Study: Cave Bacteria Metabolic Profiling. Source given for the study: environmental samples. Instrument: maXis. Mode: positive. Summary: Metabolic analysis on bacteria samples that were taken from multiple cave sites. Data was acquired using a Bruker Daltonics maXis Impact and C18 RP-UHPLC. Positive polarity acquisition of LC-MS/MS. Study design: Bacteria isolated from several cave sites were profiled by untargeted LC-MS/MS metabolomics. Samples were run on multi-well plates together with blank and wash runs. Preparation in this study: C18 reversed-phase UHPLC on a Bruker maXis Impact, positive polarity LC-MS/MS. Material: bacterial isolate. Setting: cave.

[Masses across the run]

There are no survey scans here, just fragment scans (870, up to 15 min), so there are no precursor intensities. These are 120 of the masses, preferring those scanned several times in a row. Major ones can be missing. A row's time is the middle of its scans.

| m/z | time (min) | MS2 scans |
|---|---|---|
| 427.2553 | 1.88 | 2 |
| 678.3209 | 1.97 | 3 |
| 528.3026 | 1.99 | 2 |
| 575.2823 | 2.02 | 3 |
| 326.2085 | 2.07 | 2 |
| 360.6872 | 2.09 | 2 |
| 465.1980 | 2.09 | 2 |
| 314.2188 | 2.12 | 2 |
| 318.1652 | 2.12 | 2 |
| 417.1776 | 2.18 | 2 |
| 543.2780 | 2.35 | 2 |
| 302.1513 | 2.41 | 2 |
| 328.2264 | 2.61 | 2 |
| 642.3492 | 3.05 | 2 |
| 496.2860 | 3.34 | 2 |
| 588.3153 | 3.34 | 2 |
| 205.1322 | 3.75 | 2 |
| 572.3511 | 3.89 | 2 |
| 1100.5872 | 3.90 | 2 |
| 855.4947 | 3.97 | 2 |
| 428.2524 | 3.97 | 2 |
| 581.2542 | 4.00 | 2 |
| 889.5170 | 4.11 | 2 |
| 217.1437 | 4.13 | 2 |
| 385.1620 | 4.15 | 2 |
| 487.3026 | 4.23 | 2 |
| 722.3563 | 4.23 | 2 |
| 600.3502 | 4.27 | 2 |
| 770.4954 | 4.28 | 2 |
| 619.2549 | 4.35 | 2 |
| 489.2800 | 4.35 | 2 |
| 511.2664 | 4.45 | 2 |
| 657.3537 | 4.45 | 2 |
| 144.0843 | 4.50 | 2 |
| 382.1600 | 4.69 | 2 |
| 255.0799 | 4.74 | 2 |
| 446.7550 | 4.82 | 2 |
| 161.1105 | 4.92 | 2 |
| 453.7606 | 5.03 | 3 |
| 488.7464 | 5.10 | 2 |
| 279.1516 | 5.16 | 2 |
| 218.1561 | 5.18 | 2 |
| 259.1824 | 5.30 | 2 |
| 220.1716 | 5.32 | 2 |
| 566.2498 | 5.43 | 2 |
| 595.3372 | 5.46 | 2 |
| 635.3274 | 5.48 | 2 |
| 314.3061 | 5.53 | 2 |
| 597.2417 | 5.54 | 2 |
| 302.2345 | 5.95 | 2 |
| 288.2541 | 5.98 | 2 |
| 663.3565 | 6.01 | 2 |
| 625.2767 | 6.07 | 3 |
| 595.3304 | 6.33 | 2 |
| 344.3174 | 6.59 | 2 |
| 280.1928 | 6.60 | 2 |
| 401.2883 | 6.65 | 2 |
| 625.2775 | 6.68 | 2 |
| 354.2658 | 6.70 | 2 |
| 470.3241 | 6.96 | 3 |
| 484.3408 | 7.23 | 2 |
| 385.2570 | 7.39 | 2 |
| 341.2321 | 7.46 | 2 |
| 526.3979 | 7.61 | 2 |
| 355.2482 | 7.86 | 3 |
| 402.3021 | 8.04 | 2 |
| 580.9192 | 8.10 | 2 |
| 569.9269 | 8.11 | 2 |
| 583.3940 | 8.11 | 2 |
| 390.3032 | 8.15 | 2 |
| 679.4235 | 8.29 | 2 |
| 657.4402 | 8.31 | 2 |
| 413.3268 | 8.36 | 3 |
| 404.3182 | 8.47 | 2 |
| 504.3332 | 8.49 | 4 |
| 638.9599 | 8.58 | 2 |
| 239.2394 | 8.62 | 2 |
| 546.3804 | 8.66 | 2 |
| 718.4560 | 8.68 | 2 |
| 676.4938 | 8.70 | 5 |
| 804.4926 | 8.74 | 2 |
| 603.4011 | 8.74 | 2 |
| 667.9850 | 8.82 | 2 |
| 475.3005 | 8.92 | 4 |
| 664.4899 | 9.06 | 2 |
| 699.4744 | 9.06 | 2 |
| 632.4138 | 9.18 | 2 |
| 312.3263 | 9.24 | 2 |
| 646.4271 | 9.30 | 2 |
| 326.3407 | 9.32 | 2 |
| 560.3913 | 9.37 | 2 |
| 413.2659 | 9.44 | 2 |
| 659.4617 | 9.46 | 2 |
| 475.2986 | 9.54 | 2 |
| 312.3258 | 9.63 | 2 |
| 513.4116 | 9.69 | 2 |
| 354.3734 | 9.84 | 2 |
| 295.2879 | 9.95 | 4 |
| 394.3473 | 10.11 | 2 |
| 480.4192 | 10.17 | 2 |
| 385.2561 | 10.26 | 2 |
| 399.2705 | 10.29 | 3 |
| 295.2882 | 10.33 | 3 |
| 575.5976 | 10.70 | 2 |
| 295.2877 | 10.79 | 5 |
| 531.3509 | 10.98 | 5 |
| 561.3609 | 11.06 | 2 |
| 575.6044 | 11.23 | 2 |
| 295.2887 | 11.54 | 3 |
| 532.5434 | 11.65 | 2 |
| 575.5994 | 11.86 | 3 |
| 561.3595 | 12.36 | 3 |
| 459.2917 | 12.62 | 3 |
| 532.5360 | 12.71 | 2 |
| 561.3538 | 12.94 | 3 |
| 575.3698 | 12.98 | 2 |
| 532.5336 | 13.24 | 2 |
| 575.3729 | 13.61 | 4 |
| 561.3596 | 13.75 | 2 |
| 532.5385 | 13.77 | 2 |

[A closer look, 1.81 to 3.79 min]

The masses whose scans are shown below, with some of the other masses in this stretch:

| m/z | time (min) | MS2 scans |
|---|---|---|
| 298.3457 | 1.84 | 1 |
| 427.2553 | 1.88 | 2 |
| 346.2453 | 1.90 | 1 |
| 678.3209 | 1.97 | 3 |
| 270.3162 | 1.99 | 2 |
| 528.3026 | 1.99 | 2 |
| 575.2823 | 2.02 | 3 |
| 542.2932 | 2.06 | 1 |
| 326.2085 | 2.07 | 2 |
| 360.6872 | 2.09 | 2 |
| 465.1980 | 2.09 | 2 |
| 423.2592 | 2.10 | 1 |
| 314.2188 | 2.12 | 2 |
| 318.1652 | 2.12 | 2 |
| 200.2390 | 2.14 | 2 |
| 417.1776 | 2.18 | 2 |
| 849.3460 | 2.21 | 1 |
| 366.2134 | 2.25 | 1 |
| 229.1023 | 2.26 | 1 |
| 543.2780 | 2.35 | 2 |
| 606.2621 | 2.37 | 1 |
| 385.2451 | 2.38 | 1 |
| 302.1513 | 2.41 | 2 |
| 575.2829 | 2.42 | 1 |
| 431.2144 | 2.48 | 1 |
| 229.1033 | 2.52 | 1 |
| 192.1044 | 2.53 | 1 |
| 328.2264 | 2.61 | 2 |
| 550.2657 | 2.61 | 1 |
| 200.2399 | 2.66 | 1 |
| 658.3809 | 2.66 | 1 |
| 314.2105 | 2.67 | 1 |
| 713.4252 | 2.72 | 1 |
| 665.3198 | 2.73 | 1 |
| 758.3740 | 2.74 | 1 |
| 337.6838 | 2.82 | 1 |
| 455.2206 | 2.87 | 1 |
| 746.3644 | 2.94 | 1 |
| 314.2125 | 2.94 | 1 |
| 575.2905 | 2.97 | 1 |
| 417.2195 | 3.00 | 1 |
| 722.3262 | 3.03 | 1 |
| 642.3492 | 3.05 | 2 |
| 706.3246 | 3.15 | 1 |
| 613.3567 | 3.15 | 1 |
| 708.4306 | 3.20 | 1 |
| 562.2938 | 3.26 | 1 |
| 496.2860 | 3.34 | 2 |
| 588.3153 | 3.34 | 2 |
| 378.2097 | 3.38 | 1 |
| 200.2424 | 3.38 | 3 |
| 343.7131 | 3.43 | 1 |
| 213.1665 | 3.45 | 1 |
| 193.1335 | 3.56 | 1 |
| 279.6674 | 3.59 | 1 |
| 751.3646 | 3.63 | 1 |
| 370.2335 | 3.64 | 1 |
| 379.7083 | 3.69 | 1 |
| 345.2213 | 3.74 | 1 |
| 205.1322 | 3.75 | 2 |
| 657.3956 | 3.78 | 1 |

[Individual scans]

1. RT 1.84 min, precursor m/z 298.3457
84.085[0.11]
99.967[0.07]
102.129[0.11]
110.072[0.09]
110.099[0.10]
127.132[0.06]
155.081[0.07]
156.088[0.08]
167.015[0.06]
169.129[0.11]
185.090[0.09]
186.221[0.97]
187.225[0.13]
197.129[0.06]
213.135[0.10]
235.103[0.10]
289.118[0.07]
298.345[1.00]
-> Ion formula probably C20H44N+. Estimated probability 0.62. Likely class: Organonitrogen compounds.
Fragment ions: 298.345 = C20H44N+ (precursor); 186.221 = C12H28N+; 102.129 = C6H16N+

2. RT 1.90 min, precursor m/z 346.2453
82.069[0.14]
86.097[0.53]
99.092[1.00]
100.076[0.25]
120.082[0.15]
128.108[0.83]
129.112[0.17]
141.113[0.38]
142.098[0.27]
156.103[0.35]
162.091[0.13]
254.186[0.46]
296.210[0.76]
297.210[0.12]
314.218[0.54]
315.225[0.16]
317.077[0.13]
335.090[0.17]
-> Neutral losses: CH4O to 314.218. Small ions: 99.092 C5H11N2+, 86.097 C5H12N+. Formula: undetermined. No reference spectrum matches.

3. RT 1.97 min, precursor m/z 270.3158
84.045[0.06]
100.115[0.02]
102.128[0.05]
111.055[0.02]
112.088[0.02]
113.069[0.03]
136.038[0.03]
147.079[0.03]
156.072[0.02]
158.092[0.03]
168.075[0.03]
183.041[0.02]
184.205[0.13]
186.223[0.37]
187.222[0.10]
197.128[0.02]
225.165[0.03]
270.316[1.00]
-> Ion formula C18H40N+; adduct and structure open. Estimated probability 0.96. Likely class: Organonitrogen compounds.
Fragment ions: 270.316 = C18H40N+ (precursor); 186.223 = C12H28N+; 184.205 = C12H26N+; 102.128 = C6H16N+

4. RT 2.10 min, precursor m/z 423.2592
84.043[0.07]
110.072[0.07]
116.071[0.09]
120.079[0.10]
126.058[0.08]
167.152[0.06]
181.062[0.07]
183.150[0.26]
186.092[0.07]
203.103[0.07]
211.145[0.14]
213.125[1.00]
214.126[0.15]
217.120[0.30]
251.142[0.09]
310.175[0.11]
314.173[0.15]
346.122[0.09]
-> Ion C21H35N4O5+, likely [M+H]+ of C21H34N4O5; structure open. Estimated probability 0.95. Likely class: Polypeptides.
Fragment ions: 310.175 = C15H24N3O4+; 251.142 = C18H19O+; 213.125 = C10H17N2O3+; 211.145 = C11H19N2O2+; 203.103 = C8H15N2O4+; 186.092 = C12H12NO+; 183.150 = C10H19N2O+; 181.062 = C8H9N2O3+; 120.079 = C8H10N+; 116.071 = C5H10NO2+; 110.072 = C5H8N3+

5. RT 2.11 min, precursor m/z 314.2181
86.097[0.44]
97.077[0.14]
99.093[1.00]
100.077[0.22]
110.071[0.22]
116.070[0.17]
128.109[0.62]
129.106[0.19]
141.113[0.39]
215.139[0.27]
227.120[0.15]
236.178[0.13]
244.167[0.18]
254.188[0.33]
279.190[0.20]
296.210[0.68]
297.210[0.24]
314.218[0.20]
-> Likely Acetyl-leucyl-argininal, CC(=O)NC(CC(C)C)C(=O)NC(C=O)CCCNC(=N)N or a close isomer (C14H27N5O3, [M+H]+). Estimated probability 0.73.
Fragment ions: 314.218 = C14H28N5O3+ (precursor); 296.210 = C14H26N5O2+; 254.188 = C13H24N3O2+; 244.167 = C11H22N3O3+; 236.178 = C13H22N3O+; 215.139 = C10H19N2O3+; 141.113 = C6H13N4+; 128.109 = C7H14NO+; 116.070 = C5H10NO2+; 110.071 = C5H8N3+; 100.077 = C5H10NO+; 99.093 = C5H11N2+; 97.077 = C5H9N2+; 86.097 = C5H12N+

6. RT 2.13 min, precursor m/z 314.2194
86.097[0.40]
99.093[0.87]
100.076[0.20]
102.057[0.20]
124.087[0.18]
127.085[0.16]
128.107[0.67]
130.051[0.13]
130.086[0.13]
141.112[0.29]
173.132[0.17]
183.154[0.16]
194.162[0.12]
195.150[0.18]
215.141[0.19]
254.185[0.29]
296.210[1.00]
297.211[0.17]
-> Ion C14H28N5O3+, likely [M+H]+ of C14H27N5O3; structure open. Estimated probability 0.93. Likely class: Carboxylic acids and derivatives.
Fragment ions: 296.210 = C14H26N5O2+; 254.185 = C13H24N3O2+; 195.150 = C11H19N2O+; 194.162 = C6H20N5O2+; 141.112 = C6H13N4+; 130.086 = C6H12NO2+; 130.051 = C5H8NO3+; 128.107 = C7H14NO+; 124.087 = C6H10N3+; 100.076 = C5H10NO+; 99.093 = C5H11N2+; 86.097 = C5H12N+
Candidates for C14H27N5O3 [M+H]+, with the chance of each: Acetyl-leucyl-argininal, CC(=O)NC(CC(C)C)C(=O)NC(C=O)CCCNC(=N)N 44%; CC(=O)NC(CC(C)C)C(=O)NC1CCCN(C(=N)N)C1O (in silico) 4%; not listed 52%

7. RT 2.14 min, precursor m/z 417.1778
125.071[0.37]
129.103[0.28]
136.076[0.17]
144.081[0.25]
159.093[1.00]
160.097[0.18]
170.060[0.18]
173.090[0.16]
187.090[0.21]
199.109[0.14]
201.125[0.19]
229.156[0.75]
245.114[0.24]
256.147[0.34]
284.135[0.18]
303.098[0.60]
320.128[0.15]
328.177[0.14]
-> [M+H]+ of C20H24N4O6; a weak lead is O=C(O)CC(NC(=O)C(Cc1c[nH]c2ccccc12)NC(=O)C1CCCN1)C(=O)O or something close to it. This scan alone may not settle the call. Estimated probability 0.69.
Fragment ions: 303.098 = C15H15N2O5+; 256.147 = C15H18N3O+; 245.114 = C10H17N2O5+; 199.109 = C9H15N2O3+; 170.060 = C11H8NO+; 159.093 = C10H11N2+; 144.081 = C10H10N+; 136.076 = C8H10NO+; 129.103 = C6H13N2O+; 125.071 = C6H9N2O+

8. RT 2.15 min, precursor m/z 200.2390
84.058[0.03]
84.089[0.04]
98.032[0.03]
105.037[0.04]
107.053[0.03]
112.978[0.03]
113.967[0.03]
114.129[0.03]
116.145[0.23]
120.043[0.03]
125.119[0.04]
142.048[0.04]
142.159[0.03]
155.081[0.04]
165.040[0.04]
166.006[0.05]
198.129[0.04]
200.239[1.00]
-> Small ions: 142.159 C9H20N+, 116.145 C7H18N+, 114.129 C7H16N+. Formula: undetermined. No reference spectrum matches.

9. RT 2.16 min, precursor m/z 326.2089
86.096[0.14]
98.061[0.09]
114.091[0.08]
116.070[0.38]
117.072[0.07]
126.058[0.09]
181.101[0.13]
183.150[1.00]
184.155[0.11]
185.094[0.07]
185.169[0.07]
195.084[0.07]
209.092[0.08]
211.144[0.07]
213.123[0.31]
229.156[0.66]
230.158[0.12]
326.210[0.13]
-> Ion C16H28N3O4+, likely [M+H]+ of C16H27N3O4; structure open. Estimated probability 0.93.
Fragment ions: 326.210 = C16H28N3O4+ (precursor); 229.156 = C11H21N2O3+; 213.123 = C10H17N2O3+; 211.144 = C11H19N2O2+; 209.092 = C10H13N2O3+; 185.094 = C8H13N2O3+; 183.150 = C10H19N2O+; 181.101 = C14H13+; 116.070 = C5H10NO2+; 114.091 = C6H12NO+; 98.061 = C5H8NO+; 86.096 = C5H12N+
Candidates for C16H27N3O4 [M+H]+, with the chance of each: Pro-Pro-Ile, CCC(C)C(NC(=O)C1CCCN1C(=O)C1CCCN1)C(=O)O 8%; Pro-Ile-Pro, CCC(C)C(NC(=O)C1CCCN1)C(=O)N1CCCC1C(=O)O 4%; not listed 88%

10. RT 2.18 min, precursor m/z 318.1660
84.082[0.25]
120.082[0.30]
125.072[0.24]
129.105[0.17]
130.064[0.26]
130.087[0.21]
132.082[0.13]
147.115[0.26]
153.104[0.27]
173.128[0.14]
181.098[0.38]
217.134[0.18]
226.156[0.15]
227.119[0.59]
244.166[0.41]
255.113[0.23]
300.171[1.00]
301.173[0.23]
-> Ion C13H24N3O6+, likely [M+H]+ of C13H23N3O6; structure open. This scan alone may not settle the call. Estimated probability 0.76.
Fragment ions: 244.166 = C11H22N3O3+; 226.156 = C11H20N3O2+; 181.098 = C9H13N2O2+; 173.128 = C8H17N2O2+; 153.104 = C8H13N2O+; 147.115 = C6H15N2O2+; 132.082 = C9H10N+; 130.087 = C6H12NO2+; 130.064 = C9H8N+; 125.072 = C6H9N2O+; 120.082 = C8H10N+; 84.082 = C5H10N+

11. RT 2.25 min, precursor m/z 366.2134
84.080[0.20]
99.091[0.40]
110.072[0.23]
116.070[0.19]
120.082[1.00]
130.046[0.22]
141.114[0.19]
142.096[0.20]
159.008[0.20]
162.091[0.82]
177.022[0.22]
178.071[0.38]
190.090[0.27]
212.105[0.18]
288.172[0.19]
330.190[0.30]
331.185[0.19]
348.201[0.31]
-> Neutral losses: H2O to 348.201, 2 H2O to 330.190. Small ions: 116.070 C5H10NO2+, 99.091 C5H11N2+, 84.080 C5H10N+. Formula candidates: C17H28N5O4+ 0.13. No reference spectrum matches.

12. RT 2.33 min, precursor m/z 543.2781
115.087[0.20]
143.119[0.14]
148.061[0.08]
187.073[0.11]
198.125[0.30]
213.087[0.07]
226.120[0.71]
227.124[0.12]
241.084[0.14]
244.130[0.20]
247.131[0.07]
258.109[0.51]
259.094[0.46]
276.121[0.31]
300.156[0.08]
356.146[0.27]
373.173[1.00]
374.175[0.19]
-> Ion C23H39N6O9+, likely [M+H]+ of C23H38N6O9; structure open. Estimated probability 0.96.
Fragment ions: 300.156 = C13H22N3O5+; 258.109 = C10H16N3O5+; 244.130 = C10H18N3O4+; 226.120 = C10H16N3O3+; 198.125 = C9H16N3O2+; 143.119 = C7H15N2O+; 115.087 = C5H11N2O+
Candidates for C23H38N6O9 [M+H]+, with the chance of each: CCC(C)C(NC(=O)CN)C(=O)N1CCCC1C(=O)NC(CCC(N)=O)C(=O)NC(CCC(=O)O)C(=O)O (in silico) 12%; CC(C)CC(NC(=O)CN)C(=O)N1CCCC1C(=O)NC(CCC(N)=O)C(=O)NC(CCC(=O)O)C(=O)O (in silico) 9%; not listed 79%

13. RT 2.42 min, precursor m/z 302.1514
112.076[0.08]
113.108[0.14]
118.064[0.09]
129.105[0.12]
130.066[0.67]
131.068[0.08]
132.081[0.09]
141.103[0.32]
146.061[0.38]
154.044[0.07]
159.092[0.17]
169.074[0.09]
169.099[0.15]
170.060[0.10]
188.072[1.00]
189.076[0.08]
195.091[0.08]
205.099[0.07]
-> Ion C16H20N3O3+, likely [M+H]+ of C16H19N3O3; structure open. Estimated probability 0.70. Likely class: Carboxylic acids and derivatives.
Fragment ions: 205.099 = C11H13N2O2+; 195.091 = C13H11N2+; 188.072 = C11H10NO2+; 170.060 = C11H8NO+; 169.099 = C8H13N2O2+; 159.092 = C10H11N2+; 146.061 = C9H8NO+; 141.103 = C7H13N2O+; 132.081 = C9H10N+; 130.066 = C9H8N+; 118.064 = C8H8N+; 113.108 = C6H13N2+; 112.076 = C6H10NO+
Candidates for C16H19N3O3 [M+H]+, with the chance of each: prolyltryptophan, O=C(O)C(Cc1c[nH]c2ccccc12)NC(=O)C1CCCN1 37%; not listed 63%

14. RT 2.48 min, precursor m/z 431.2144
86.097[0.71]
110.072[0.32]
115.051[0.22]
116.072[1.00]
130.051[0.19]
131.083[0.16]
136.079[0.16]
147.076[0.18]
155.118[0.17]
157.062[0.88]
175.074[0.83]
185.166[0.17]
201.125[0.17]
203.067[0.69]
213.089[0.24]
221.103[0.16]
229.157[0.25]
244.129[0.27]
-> Ion C18H31N4O8+, likely [M+H]+ of C18H30N4O8; structure open. Estimated probability 0.95.
Fragment ions: 244.129 = C10H18N3O4+; 203.067 = C7H11N2O5+; 201.125 = C9H17N2O3+; 185.166 = C10H21N2O+; 157.062 = C6H9N2O3+; 155.118 = C8H15N2O+; 147.076 = C5H11N2O3+; 131.083 = C5H11N2O2+; 130.051 = C5H8NO3+; 116.072 = C5H10NO2+; 115.051 = C4H7N2O2+; 110.072 = C5H8N3+; 86.097 = C5H12N+

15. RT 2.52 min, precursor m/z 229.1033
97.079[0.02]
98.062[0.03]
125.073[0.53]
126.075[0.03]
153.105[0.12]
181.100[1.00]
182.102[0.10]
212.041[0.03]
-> Ion formula C10H17N2O2S+; adduct and structure open.

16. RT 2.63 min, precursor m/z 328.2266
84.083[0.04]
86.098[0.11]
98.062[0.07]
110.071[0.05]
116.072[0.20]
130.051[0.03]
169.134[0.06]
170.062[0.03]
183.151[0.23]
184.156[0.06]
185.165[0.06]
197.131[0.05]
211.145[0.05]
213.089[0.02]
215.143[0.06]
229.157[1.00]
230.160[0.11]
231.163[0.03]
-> [M+H]+ of C16H29N3O4; a weak lead is Diprotin B, CC(C)CC(NC(=O)C1CCCN1C(=O)C(N)C(C)C)C(=O)O or something close to it. Estimated probability 0.52.
Fragment ions: 215.143 = C15H19O+; 211.145 = C11H19N2O2+; 185.165 = C10H21N2O+; 183.151 = C10H19N2O+; 169.134 = C9H17N2O+; 116.072 = C5H10NO2+; 110.071 = C5H8N3+; 98.062 = C5H8NO+; 86.098 = C5H12N+
Candidates for C16H29N3O4 [M+H]+, with the chance of each: Diprotin B, CC(C)CC(NC(=O)C1CCCN1C(=O)C(N)C(C)C)C(=O)O 26%; CCC(C)C(NC(=O)C1CCCN1C(=O)C(N)C(C)C)C(=O)O 14%; not listed 60%

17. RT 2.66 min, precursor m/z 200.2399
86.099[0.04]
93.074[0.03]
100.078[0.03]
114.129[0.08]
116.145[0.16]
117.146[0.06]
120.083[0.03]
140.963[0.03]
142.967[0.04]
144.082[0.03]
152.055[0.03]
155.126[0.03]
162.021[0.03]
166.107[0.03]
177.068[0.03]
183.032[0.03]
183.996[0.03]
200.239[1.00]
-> Small ions: 116.145 C7H18N+, 114.129 C7H16N+. Formula: undetermined. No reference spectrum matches.

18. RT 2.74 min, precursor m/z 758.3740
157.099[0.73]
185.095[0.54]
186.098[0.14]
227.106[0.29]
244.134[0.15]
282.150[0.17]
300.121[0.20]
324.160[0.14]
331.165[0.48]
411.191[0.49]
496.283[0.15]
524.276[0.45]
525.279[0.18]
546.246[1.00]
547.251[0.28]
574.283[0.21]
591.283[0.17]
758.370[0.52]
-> Formula candidates: C40H56NO13+ 0.15. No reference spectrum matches.

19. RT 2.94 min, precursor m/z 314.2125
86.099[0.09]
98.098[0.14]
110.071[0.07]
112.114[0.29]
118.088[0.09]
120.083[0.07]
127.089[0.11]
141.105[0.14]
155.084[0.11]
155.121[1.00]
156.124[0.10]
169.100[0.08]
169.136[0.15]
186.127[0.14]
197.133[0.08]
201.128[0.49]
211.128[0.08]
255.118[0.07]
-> Small ions: 112.114 C7H14N+, 98.098 C6H12N+. Formula: undetermined. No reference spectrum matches.

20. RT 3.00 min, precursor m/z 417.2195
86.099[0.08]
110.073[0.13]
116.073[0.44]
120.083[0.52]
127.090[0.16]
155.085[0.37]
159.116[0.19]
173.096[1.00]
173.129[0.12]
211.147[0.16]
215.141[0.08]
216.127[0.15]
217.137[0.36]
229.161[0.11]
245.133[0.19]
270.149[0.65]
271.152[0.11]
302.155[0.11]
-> Ion formula probably C18H33N4O5S+. This scan alone may not settle the call. Estimated probability 0.59.
Fragment ions: 302.155 = C13H24N3O3S+; 217.137 = C10H21N2OS+; 173.129 = C8H17N2O2+; 173.096 = C12H13O+; 159.116 = C12H15+; 155.085 = C12H11+; 120.083 = C5H14NS+

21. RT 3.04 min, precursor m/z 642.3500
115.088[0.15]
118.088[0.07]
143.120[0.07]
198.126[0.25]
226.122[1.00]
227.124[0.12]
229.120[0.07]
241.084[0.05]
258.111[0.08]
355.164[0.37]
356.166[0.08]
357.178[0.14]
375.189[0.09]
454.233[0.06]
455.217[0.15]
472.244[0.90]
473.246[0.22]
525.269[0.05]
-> Ion C28H48N7O10+, likely [M+H]+ of C28H47N7O10; structure open. Estimated probability 0.98. Likely class: Polypeptides.
Fragment ions: 226.122 = C15H16NO+; 143.120 = C7H15N2O+; 118.088 = C5H12NO2+; 115.088 = C5H11N2O+
Candidates for C28H47N7O10 [M+H]+, with the chance of each: CCC(C)C(NC(=O)CN)C(=O)N1CCCC1C(=O)NC(CCC(N)=O)C(=O)NC(CCC(=O)O)C(=O)NC(C(=O)O)C(C)C (in silico) 10%; not listed 90%

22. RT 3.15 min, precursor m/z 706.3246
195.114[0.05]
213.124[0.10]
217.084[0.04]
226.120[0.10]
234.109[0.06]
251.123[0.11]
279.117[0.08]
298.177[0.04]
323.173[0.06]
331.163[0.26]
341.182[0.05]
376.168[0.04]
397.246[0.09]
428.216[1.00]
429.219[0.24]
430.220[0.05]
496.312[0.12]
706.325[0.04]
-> Ion C32H48N7O9S+, likely [M+H]+ of C32H47N7O9S; structure open. Estimated probability 0.97. Likely class: Polypeptides.
Fragment ions: 706.325 = C32H48N7O9S+ (precursor); 213.124 = C10H17N2O3+
Candidates for C32H47N7O9S [M+H]+, with the chance of each: CSCCC(N)C(=O)NC(Cc1ccccc1)C(=O)N1CCCC1C(=O)N1CCCC1C(=O)NC(CCC(N)=O)C(=O)NC(CO)C(=O)O (in silico) 21%; not listed 79%

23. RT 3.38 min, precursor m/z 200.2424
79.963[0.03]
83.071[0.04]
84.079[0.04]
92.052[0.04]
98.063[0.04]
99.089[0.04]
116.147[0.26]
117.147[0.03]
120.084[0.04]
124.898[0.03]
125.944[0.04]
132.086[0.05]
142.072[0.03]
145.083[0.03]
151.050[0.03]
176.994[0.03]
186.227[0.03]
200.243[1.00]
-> Formula: undetermined. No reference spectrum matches.

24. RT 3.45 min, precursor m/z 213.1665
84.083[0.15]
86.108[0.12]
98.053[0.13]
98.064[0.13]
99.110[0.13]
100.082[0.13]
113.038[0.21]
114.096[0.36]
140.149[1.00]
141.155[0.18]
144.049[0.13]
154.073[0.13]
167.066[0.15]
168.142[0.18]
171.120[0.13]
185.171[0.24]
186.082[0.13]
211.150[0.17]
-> Neutral losses: CO to 185.171, C3H6 to 171.120. Formula: undetermined. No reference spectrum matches.

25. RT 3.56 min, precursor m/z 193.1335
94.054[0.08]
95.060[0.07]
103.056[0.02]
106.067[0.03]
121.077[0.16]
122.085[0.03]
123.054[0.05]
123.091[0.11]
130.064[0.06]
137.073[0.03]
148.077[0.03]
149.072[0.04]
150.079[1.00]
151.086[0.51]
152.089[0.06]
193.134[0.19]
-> Ion C11H17N2O+, likely [M+H]+ of C11H16N2O; structure open. Estimated probability 0.94.
Fragment ions: 193.134 = C11H17N2O+ (precursor); 151.086 = C8H11N2O+; 149.072 = C8H9N2O+; 130.064 = C9H8N+; 123.091 = C7H11N2+; 123.054 = C6H7N2O+; 121.077 = C7H9N2+; 95.060 = C5H7N2+
Candidates for C11H16N2O [M+H]+, with the chance of each: Le-pyrrolopyrazine B, CC(C)Cc1ncc2n(c1=O)CCC2 50%; not listed 50%

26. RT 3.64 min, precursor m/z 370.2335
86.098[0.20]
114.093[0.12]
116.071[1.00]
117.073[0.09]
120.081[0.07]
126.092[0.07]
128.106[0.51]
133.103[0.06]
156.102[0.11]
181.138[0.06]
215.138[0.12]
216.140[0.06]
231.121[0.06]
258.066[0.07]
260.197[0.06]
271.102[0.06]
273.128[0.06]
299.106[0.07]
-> Ion formula probably C18H32N3O5+. Estimated probability 0.81.
Fragment ions: 260.197 = C12H26N3O3+; 231.121 = C11H19O5+; 215.138 = C10H19N2O3+; 156.102 = C8H14NO2+; 133.103 = C10H13+; 128.106 = C7H14NO+; 126.092 = C7H12NO+; 120.081 = C8H10N+; 116.071 = C5H10NO2+; 114.093 = C6H12NO+; 86.098 = C5H12N+

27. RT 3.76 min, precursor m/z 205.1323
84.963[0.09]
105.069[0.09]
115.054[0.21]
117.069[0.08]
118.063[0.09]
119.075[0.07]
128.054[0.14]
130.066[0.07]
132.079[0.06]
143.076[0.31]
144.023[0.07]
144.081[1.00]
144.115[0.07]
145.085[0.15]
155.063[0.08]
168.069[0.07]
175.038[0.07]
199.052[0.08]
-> Ion formula probably C12H17N2O+. Estimated probability 0.81. Likely class: Indoles and derivatives.
Fragment ions: 144.081 = C10H10N+; 132.079 = C9H10N+; 130.066 = C9H8N+; 117.069 = C9H9+; 115.054 = C9H7+; 105.069 = C8H9+

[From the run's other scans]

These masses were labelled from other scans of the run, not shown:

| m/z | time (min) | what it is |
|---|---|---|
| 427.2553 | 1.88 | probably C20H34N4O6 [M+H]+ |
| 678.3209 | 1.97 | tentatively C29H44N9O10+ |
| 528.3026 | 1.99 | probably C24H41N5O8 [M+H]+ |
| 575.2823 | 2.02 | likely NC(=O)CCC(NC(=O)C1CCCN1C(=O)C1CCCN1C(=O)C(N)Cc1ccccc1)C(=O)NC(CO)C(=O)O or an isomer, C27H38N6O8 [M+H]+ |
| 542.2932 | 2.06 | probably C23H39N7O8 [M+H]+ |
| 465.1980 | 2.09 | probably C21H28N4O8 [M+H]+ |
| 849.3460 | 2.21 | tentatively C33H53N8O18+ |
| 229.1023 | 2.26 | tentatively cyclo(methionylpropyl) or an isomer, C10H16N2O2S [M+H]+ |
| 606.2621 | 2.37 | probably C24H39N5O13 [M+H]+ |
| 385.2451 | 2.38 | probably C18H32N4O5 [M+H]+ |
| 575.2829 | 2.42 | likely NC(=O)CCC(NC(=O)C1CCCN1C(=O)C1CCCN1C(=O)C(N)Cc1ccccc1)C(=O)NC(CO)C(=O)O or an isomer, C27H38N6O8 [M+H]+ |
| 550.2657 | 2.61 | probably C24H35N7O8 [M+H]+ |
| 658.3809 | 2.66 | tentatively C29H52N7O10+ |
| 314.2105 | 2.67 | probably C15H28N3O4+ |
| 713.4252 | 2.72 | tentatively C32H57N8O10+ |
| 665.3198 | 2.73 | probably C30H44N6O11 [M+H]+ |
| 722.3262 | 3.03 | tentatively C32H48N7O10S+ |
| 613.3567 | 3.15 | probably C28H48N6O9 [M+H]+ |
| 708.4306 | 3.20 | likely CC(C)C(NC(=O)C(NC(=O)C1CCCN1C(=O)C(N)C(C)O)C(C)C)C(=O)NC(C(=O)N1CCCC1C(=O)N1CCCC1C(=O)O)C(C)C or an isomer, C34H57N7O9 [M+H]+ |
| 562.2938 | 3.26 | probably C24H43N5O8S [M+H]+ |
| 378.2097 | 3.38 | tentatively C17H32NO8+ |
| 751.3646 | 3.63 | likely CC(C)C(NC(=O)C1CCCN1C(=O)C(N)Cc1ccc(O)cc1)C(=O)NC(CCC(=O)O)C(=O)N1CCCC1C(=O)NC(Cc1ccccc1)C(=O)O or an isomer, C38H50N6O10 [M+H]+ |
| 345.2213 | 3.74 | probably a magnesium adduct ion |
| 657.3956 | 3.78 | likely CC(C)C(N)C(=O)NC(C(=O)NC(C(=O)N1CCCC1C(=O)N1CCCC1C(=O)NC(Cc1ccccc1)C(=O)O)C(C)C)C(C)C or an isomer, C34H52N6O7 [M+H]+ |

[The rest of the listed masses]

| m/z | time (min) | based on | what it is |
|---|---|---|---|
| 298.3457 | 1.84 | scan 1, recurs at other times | tentatively C20H44N+ (perhaps background, or a peak's tail) |
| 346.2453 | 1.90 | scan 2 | not assigned |
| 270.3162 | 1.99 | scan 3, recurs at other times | C18H40N+ (perhaps background, or a peak's tail) |
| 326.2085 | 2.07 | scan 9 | probably C16H27N3O4 [M+H]+ |
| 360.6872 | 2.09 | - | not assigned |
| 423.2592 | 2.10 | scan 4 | probably C21H34N4O5 [M+H]+ |
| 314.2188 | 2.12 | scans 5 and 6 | likely Acetyl-leucyl-argininal or an isomer, C14H27N5O3 [M+H]+ |
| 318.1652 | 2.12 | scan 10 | probably C13H23N3O6 [M+H]+ |
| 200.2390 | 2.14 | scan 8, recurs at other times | not assigned (perhaps background, or a peak's tail) |
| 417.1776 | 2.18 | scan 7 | tentatively O=C(O)CC(NC(=O)C(Cc1c[nH]c2ccccc12)NC(=O)C1CCCN1)C(=O)O or an isomer, C20H24N4O6 [M+H]+ |
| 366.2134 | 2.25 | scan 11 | not assigned |
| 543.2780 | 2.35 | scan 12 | probably C23H38N6O9 [M+H]+ |
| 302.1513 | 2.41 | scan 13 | probably C16H19N3O3 [M+H]+ |
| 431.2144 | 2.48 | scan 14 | probably C18H30N4O8 [M+H]+ |
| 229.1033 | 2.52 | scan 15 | probably C10H17N2O2S+ |
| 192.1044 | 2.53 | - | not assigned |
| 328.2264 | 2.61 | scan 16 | tentatively Diprotin B or an isomer, C16H29N3O4 [M+H]+ |
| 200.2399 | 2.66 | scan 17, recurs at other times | not assigned (perhaps background, or a peak's tail) |
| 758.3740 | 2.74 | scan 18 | not assigned |
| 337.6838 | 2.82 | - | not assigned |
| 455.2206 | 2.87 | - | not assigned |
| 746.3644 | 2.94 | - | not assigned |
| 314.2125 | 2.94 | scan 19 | not assigned |
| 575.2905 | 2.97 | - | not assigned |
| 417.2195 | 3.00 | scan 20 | tentatively C18H33N4O5S+ |
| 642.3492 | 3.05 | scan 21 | probably C28H47N7O10 [M+H]+ |
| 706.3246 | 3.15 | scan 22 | probably C32H47N7O9S [M+H]+ |
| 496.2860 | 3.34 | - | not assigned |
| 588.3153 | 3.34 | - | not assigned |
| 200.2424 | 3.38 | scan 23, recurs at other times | not assigned (perhaps background, or a peak's tail) |
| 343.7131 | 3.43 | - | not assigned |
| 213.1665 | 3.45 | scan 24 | not assigned |
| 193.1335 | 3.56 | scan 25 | probably C11H16N2O [M+H]+ |
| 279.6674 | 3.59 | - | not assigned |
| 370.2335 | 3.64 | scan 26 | tentatively C18H32N3O5+ |
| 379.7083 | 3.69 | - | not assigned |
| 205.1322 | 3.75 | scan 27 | tentatively C12H17N2O+ |